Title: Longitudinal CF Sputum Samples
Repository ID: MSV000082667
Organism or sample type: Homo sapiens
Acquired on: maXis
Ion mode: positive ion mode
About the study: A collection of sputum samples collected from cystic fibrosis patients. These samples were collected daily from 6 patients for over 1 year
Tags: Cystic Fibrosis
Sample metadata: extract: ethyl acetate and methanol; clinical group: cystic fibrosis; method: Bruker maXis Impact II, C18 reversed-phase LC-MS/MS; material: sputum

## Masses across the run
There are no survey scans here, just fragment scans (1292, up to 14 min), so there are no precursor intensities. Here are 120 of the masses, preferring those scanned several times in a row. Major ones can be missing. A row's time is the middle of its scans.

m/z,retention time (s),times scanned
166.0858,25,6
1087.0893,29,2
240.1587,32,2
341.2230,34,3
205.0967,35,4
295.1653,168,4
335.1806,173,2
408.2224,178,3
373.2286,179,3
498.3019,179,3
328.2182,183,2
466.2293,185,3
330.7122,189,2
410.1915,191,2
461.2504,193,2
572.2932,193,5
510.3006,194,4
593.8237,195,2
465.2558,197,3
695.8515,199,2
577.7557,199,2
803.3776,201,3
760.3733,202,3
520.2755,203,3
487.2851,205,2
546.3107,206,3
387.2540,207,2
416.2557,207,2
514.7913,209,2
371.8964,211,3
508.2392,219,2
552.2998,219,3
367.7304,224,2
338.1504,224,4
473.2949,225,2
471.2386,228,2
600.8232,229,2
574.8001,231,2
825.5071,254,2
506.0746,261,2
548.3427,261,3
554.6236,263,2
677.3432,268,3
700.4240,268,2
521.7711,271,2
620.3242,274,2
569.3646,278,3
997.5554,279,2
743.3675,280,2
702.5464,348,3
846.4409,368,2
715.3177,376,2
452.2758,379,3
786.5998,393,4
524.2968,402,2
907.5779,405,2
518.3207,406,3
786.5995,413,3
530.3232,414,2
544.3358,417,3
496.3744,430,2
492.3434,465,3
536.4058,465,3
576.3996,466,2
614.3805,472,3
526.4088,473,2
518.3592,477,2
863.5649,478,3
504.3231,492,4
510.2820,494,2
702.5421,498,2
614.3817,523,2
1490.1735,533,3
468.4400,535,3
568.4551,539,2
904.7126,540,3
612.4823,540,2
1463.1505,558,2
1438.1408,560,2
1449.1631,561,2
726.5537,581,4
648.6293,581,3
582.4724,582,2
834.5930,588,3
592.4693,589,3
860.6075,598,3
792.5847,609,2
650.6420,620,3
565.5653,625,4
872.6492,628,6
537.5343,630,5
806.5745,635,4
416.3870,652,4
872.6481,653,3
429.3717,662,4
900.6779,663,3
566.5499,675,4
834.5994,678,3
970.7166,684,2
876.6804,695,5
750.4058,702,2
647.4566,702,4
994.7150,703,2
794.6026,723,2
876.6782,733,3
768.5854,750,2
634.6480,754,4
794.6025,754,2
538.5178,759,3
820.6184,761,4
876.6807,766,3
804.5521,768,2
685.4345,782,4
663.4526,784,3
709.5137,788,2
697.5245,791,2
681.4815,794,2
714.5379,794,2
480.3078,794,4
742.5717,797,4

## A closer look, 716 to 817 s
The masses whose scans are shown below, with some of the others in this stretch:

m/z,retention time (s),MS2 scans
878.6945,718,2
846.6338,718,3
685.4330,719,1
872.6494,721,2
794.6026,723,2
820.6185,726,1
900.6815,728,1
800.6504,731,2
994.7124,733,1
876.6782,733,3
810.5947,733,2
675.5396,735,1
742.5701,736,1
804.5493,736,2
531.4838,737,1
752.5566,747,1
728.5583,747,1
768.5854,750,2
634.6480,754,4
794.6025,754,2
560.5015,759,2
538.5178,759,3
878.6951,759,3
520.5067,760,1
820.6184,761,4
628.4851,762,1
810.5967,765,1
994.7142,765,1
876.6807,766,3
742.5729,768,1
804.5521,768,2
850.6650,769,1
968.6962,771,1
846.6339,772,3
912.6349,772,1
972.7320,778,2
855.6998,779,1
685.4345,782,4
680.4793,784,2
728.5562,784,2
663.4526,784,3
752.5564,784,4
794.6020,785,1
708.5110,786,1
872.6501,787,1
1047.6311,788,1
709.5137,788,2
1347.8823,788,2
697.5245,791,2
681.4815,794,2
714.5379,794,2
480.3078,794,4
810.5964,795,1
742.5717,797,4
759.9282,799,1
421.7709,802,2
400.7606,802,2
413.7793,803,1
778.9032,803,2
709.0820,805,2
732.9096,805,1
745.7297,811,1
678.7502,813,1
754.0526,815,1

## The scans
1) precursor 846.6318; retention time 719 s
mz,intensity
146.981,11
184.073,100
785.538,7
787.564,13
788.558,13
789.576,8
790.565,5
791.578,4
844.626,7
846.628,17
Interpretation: Tentatively the lipid PC O-42:7 (C50H88NO7P, [M+H]+). A better scan would help confirm this.
Peaks: m/z 789.576 C47H82O7P+ (loss of C3H7N); m/z 788.558 C46H79NO7P+ (loss of C4H10)

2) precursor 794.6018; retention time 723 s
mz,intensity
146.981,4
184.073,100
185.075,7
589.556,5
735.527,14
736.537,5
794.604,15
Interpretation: Likely formula C46H84NO7P ([M+H]+, ion C46H85NO7P+). Likely class: Glycerophospholipids. A better scan would help confirm this.
Peaks: m/z 735.527 C43H76O7P+ (loss of C3H9N)

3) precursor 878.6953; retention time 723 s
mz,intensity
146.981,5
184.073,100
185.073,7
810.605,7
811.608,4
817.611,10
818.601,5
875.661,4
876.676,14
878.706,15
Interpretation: Probably PC O-44:5, C52H96NO7P, as [M+H]+. A better scan would help confirm this.

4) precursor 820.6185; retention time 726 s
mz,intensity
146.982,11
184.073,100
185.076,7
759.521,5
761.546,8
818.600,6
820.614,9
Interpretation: Tentatively the lipid PC O-40:6 (C48H86NO7P, [M+H]+). A better scan would help confirm this.
Peaks: m/z 820.614 C48H87NO7P+ precursor; m/z 761.546 C45H78O7P+ (loss of C3H9N)

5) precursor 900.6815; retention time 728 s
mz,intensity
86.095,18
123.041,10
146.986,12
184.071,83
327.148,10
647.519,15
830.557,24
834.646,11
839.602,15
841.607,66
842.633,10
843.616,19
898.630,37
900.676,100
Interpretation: Tentatively the lipid PC 46:6 (C54H96NO8P, [M+H-H2O]+).
Peaks: m/z 900.676 C54H95NO7P+ precursor; m/z 841.607 C51H86O7P+ (loss of C3H9N); m/z 834.646 C50H91O7P+•

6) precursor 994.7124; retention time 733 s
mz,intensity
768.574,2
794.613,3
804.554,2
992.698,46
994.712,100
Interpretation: Ion formula C54H101NNaO13+; adduct and structure open. Another ion of the same compound would help confirm this.

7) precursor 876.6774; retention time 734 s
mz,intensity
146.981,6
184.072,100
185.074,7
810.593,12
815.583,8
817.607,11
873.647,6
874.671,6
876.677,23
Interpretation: Best ion formula, uncertain: C50H96NNaO7P+. A better scan would help confirm this.
Peaks: m/z 817.607 C47H87NaO7P+ (loss of C3H9N); m/z 146.981 C2H5NaO4P+

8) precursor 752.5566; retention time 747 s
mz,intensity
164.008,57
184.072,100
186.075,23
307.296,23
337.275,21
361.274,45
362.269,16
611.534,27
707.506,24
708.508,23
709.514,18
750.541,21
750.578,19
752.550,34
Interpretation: Best ion formula, uncertain: C43H79NO7P+. Likely class: Glycerophospholipids.
Peaks: m/z 752.550 C43H79NO7P+ precursor; m/z 709.514 C41H74O7P+ (loss of C2H5N); m/z 708.508 C41H73O7P+•; m/z 361.274 C26H35N+•; m/z 337.275 C24H35N+•

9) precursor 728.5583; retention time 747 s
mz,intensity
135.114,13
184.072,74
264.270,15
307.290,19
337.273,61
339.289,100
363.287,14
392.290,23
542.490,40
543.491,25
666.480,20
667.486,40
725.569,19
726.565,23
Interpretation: Tentatively the lipid PE O-36:3 (C41H78NO7P, [M+H]+).
Peaks: m/z 543.491 C40H63+; m/z 542.490 C36H64NO2+; m/z 392.290 C20H43NO4P+; m/z 339.289 C21H39O3+; m/z 337.273 C21H37O3+

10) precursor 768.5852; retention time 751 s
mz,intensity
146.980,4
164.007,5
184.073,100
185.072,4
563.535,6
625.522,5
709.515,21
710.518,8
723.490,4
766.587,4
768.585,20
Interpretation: Best ion formula, uncertain: C44H83NO7P+. A better scan would help confirm this.
Peaks: m/z 768.585 C44H83NO7P+ precursor; m/z 709.515 C41H74O7P+ (loss of C3H9N)

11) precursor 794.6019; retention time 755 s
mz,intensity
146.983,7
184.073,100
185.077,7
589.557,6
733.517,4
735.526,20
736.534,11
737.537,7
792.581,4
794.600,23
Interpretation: Tentatively the lipid PC O-38:5 (C46H84NO7P, [M+H]+). A better scan would help confirm this.

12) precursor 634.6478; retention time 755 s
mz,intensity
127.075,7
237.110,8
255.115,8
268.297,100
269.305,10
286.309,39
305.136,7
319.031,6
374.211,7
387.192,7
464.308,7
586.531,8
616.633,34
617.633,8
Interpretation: Ion formula C42H84NO2+; adduct and structure open. Some main peaks are unassigned, so the spectrum may be mixed.

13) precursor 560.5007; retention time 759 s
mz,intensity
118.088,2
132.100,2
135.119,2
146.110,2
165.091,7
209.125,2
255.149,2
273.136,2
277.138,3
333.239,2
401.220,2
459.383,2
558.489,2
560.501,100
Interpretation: Ion formula C34H67NNaO3+; adduct and structure open. Another ion of the same compound would help confirm this.

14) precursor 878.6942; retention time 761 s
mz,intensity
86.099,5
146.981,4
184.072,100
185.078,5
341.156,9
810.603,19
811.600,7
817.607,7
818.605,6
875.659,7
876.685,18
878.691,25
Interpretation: Best ion formula, uncertain: C50H98NNaO7P+.
Peaks: m/z 146.981 C2H5NaO4P+

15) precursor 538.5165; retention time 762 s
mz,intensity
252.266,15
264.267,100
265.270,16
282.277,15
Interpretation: Level 3: Cer 18:1;O2/16:0 | C34H67NO3 | [M+H]+. Double-bond positions are not determined.
Peaks: m/z 264.267 C18H34N+

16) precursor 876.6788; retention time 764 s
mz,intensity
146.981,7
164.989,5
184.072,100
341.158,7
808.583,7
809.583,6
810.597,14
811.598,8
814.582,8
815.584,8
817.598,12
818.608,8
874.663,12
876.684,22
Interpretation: Tentatively the lipid PC O-44:6 (C52H94NO7P, [M+H]+). A better scan would help confirm this.

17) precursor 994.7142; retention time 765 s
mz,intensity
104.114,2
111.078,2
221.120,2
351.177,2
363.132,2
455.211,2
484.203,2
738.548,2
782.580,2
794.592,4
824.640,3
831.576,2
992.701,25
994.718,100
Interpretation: Best ion formula, uncertain: C54H101NNaO13+. Another ion of the same compound would help confirm this.

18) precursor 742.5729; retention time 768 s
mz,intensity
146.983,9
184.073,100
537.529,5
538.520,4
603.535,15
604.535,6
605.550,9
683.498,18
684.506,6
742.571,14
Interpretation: Probably PC O-34:3, C42H80NO7P, as [M+H]+.
Peaks: m/z 742.571 C42H81NO7P+ precursor; m/z 683.498 C39H72O7P+ (loss of C3H9N); m/z 605.550 C39H73O4+; m/z 146.983 C4H4O4P+

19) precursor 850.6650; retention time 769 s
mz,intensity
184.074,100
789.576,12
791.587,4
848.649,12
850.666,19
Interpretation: Likely formula C50H92NO7P ([M+H]+, ion C50H93NO7P+). Likely class: Glycerophospholipids. A better scan would help confirm this.

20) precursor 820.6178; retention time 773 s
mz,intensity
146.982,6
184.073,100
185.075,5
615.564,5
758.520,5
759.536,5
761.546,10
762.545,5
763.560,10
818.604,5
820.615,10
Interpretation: Likely formula C48H86NO7P ([M+H]+, ion C48H87NO7P+). Likely class: Glycerophospholipids. A better scan would help confirm this.
Peaks: m/z 820.615 C48H87NO7P+ precursor; m/z 763.560 C45H80O7P+ (loss of C3H7N); m/z 761.546 C45H78O7P+ (loss of C3H9N)

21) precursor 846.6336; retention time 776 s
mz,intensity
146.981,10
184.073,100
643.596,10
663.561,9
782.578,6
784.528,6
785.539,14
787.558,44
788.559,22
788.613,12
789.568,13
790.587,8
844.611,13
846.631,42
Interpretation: Tentatively the lipid PC O-42:7 (C50H88NO7P, [M+H]+).
Peaks: m/z 846.631 C50H89NO7P+ precursor; m/z 788.559 C46H79NO7P+ (loss of C4H10)

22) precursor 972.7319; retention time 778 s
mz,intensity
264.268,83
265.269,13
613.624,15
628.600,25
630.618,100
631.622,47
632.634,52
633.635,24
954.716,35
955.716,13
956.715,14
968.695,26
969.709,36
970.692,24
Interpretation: Likely formula C54H101NO13 ([M+H]+, ion C54H102NO13+). Likely class: Sphingolipids. A better scan would help confirm this.
Peaks: m/z 956.715 C54H100O13+•; m/z 632.634 C42H82NO2+; m/z 630.618 C42H80NO2+; m/z 628.600 C42H78NO2+; m/z 613.624 C43H81O+; m/z 264.268 C18H34N+

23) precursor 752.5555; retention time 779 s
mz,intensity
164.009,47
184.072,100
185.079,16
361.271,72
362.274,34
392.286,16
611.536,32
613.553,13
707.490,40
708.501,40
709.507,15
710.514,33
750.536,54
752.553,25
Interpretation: Best ion formula, uncertain: C43H79NO7P+.

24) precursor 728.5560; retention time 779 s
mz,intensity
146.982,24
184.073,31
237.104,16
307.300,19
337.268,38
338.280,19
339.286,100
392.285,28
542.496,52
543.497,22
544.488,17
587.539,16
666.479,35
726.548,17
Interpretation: Ion formula C41H79NO7P+; adduct and structure open. A better scan would help confirm this.

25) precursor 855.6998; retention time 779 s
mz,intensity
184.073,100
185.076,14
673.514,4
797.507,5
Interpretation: Tentatively the lipid PC O-42:3 (C50H96NO7P, [M+H]+). The selected precursor is its M+1 isotope peak.

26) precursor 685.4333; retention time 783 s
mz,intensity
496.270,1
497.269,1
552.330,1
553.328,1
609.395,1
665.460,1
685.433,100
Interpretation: Best ion formula, uncertain: C42H63NaO4P+. Another ion of the same compound would help confirm this.

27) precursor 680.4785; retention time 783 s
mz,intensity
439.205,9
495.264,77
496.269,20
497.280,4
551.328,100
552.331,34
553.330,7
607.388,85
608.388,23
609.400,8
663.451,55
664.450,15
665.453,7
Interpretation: Likely Tris(2,4-di-tert-butylphenyl)phosphate, CC(C)(C)c1ccc(OP(=O)(Oc2ccc(C(C)(C)C)cc2C(C)(C)C)Oc2ccc(C(C)(C)C)cc2C(C)(C)C)c(C(C)(C)C)c1 or a close isomer (C42H63O4P, [M+NH4]+). Likely class: Organic phosphoric acids and derivatives.
Possible structures for C42H63O4P [M+NH4]+ (probability): Tris(2,4-di-tert-butylphenyl)phosphate, CC(C)(C)c1ccc(OP(=O)(Oc2ccc(C(C)(C)C)cc2C(C)(C)C)Oc2ccc(C(C)(C)C)cc2C(C)(C)C)c(C(C)(C)C)c1 0.45; something else 0.55
Peaks: m/z 663.451 C42H64O4P+ (loss of NH3); m/z 607.388 C38H56O4P+ (loss of C4H11N); m/z 551.328 C34H48O4P+; m/z 497.280 C30H42O4P+; m/z 495.264 C30H40O4P+

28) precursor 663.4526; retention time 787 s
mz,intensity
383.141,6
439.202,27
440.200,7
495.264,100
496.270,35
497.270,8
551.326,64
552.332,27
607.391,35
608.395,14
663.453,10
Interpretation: Appears at about the same time as scan 27, and the two masses fit one molecule, C42H63O4P, as [M+NH4]+ there and [M+H]+ here. Level 2: Tris(2,4-di-tert-butylphenyl)phosphate | C42H63O4P | [M+H]+ | CC(C)(C)c1ccc(OP(=O)(Oc2ccc(C(C)(C)C)cc2C(C)(C)C)Oc2ccc(C(C)(C)C)cc2C(C)(C)C)c(C(C)(C)C)c1.
Peaks: m/z 663.453 C42H64O4P+ precursor; m/z 607.391 C38H56O4P+ (loss of C4H8); m/z 551.326 C34H48O4P+; m/z 495.264 C30H40O4P+; m/z 439.202 C26H32O4P+

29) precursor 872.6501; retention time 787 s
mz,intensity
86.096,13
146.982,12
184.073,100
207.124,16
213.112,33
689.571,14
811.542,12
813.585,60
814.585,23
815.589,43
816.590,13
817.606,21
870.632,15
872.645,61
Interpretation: Best ion formula, uncertain: C52H91NO7P+. A better scan would help confirm this.
Peaks: m/z 872.645 C52H91NO7P+ precursor; m/z 817.606 C49H86O7P+ (loss of C3H5N); m/z 815.589 C49H84O7P+ (loss of C3H7N); m/z 814.585 C49H83O7P+•; m/z 86.096 C5H12N+

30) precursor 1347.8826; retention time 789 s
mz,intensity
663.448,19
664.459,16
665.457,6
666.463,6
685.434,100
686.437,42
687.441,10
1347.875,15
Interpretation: Comes out with scan 27, and the two masses fit one molecule, C42H63O4P, as [M+NH4]+ there and [2M+Na]+ here. So this ion is probably C84H126NaO8P2+.

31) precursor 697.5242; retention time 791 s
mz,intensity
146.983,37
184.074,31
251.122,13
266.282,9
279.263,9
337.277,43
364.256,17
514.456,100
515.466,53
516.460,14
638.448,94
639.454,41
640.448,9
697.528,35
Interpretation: Ion formula C37H75N2NaO6P+; adduct and structure open.

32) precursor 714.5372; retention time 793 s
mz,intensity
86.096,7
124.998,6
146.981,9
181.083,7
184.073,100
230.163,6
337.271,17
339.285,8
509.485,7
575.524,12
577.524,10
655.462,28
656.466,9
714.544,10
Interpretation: Best ion formula, uncertain: C38H78NNaO7P+. Likely class: Glycerophospholipids. A better scan would help confirm this.
Peaks: m/z 714.544 C38H78NNaO7P+ precursor; m/z 339.285 C19H40NaO3+; m/z 337.271 C19H38NaO3+; m/z 181.083 C8H14NaO3+; m/z 146.981 C2H5NaO4P+; m/z 86.096 C5H12N+

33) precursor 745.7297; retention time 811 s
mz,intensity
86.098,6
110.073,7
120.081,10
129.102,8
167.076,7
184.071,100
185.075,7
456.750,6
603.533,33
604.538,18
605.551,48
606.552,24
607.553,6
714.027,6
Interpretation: Small ions: 129.102 C6H13N2O+. Formula: undetermined. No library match.

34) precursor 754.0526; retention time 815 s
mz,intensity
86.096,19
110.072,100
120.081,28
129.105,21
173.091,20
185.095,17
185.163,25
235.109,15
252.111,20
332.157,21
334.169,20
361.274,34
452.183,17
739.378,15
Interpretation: Small ions: 173.091 C7H13N2O3+, 86.096 C5H12N+. Possible markers: 86.096 (leucine or isoleucine immonium). Formula: undetermined. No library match.

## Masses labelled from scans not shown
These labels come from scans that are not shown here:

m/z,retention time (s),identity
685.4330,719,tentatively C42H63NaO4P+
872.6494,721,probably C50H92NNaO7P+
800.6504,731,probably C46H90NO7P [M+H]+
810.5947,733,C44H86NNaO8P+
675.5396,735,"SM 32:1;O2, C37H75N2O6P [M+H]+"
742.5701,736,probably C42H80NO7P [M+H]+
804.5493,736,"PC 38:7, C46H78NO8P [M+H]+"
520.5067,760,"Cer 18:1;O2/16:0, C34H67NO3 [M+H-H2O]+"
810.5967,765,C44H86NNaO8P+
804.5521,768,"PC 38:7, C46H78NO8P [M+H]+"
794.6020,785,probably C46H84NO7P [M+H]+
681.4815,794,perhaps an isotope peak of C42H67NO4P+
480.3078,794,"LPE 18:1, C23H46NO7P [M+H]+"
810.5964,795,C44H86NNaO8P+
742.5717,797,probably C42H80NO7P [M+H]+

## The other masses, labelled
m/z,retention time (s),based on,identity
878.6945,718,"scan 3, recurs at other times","likely PC O-44:5, C52H96NO7P [M+H]+ (perhaps background, or a peak's tail)"
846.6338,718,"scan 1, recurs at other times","tentatively PC O-42:7, C50H88NO7P [M+H]+ (perhaps background, or a peak's tail)"
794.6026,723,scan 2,probably C46H84NO7P [M+H]+
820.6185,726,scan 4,"tentatively PC O-40:6, C48H86NO7P [M+H]+"
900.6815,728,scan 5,"tentatively PC 46:6, C54H96NO8P [M+H-H2O]+"
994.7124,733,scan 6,probably C54H101NNaO13+
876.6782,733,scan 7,tentatively C50H96NNaO7P+
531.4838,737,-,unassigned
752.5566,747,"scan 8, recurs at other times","tentatively C43H79NO7P+ (perhaps background, or a peak's tail)"
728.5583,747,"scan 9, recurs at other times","tentatively PE O-36:3, C41H78NO7P [M+H]+ (perhaps background, or a peak's tail)"
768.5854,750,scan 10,tentatively C44H83NO7P+
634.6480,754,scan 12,probably C42H84NO2+ (the spectrum may be mixed)
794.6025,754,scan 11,"tentatively PC O-38:5, C46H84NO7P [M+H]+"
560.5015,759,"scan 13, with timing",probably [M+Na]+ of the molecule that gives 538.5178 (Cer 18:1;O2/16:0)
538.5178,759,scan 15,"Cer 18:1;O2/16:0, C34H67NO3 [M+H]+"
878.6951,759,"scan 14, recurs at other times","tentatively C50H98NNaO7P+ (perhaps background, or a peak's tail)"
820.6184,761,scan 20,probably C48H86NO7P [M+H]+
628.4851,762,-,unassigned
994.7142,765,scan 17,tentatively C54H101NNaO13+
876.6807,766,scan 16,"tentatively PC O-44:6, C52H94NO7P [M+H]+"
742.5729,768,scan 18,"likely PC O-34:3, C42H80NO7P [M+H]+"
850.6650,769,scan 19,probably C50H92NO7P [M+H]+
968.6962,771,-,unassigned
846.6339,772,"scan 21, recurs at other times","tentatively PC O-42:7, C50H88NO7P [M+H]+ (perhaps background, or a peak's tail)"
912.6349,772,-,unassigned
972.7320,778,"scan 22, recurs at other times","probably C54H101NO13 [M+H]+ (perhaps background, or a peak's tail)"
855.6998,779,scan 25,perhaps an isotope peak of C50H97NO7P+
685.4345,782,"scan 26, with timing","probably [M+Na]+ of the molecule that gives 663.4526 (putatively Tris(2,4-di-tert-butylphenyl)phosphate), usually a lab contaminant"
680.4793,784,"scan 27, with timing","probably [M+NH4]+ of the molecule that gives 663.4526 (putatively Tris(2,4-di-tert-butylphenyl)phosphate), usually a lab contaminant"
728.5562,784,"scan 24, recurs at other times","probably C41H79NO7P+ (perhaps background, or a peak's tail)"
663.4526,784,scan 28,"putatively Tris(2,4-di-tert-butylphenyl)phosphate, C42H63O4P [M+H]+, usually a lab contaminant"
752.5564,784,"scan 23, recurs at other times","tentatively C43H79NO7P+ (perhaps background, or a peak's tail)"
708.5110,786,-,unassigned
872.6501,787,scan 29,tentatively C52H91NO7P+
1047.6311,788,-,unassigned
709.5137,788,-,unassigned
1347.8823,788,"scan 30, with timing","probably [2M+Na]+ of the molecule that gives 663.4526 (putatively Tris(2,4-di-tert-butylphenyl)phosphate), usually a lab contaminant"
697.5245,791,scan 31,probably C37H75N2NaO6P+
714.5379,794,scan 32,tentatively C38H78NNaO7P+
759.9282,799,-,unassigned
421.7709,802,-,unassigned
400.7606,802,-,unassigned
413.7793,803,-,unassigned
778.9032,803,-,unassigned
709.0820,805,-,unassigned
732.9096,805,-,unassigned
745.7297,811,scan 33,unassigned
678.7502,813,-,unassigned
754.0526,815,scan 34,unassigned

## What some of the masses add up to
- At 759 s, 2 masses probably come from one molecule, Cer 18:1;O2/16:0 (C34H67NO3): 538.5178 [M+H]+ and 560.5015 [M+Na]+.
- At 784 s, 4 masses probably come from one molecule, putatively Tris(2,4-di-tert-butylphenyl)phosphate (C42H63O4P), usually a lab contaminant: 663.4526 [M+H]+, 685.4345 [M+Na]+, 680.4793 [M+NH4]+ and 1347.8823 [2M+Na]+.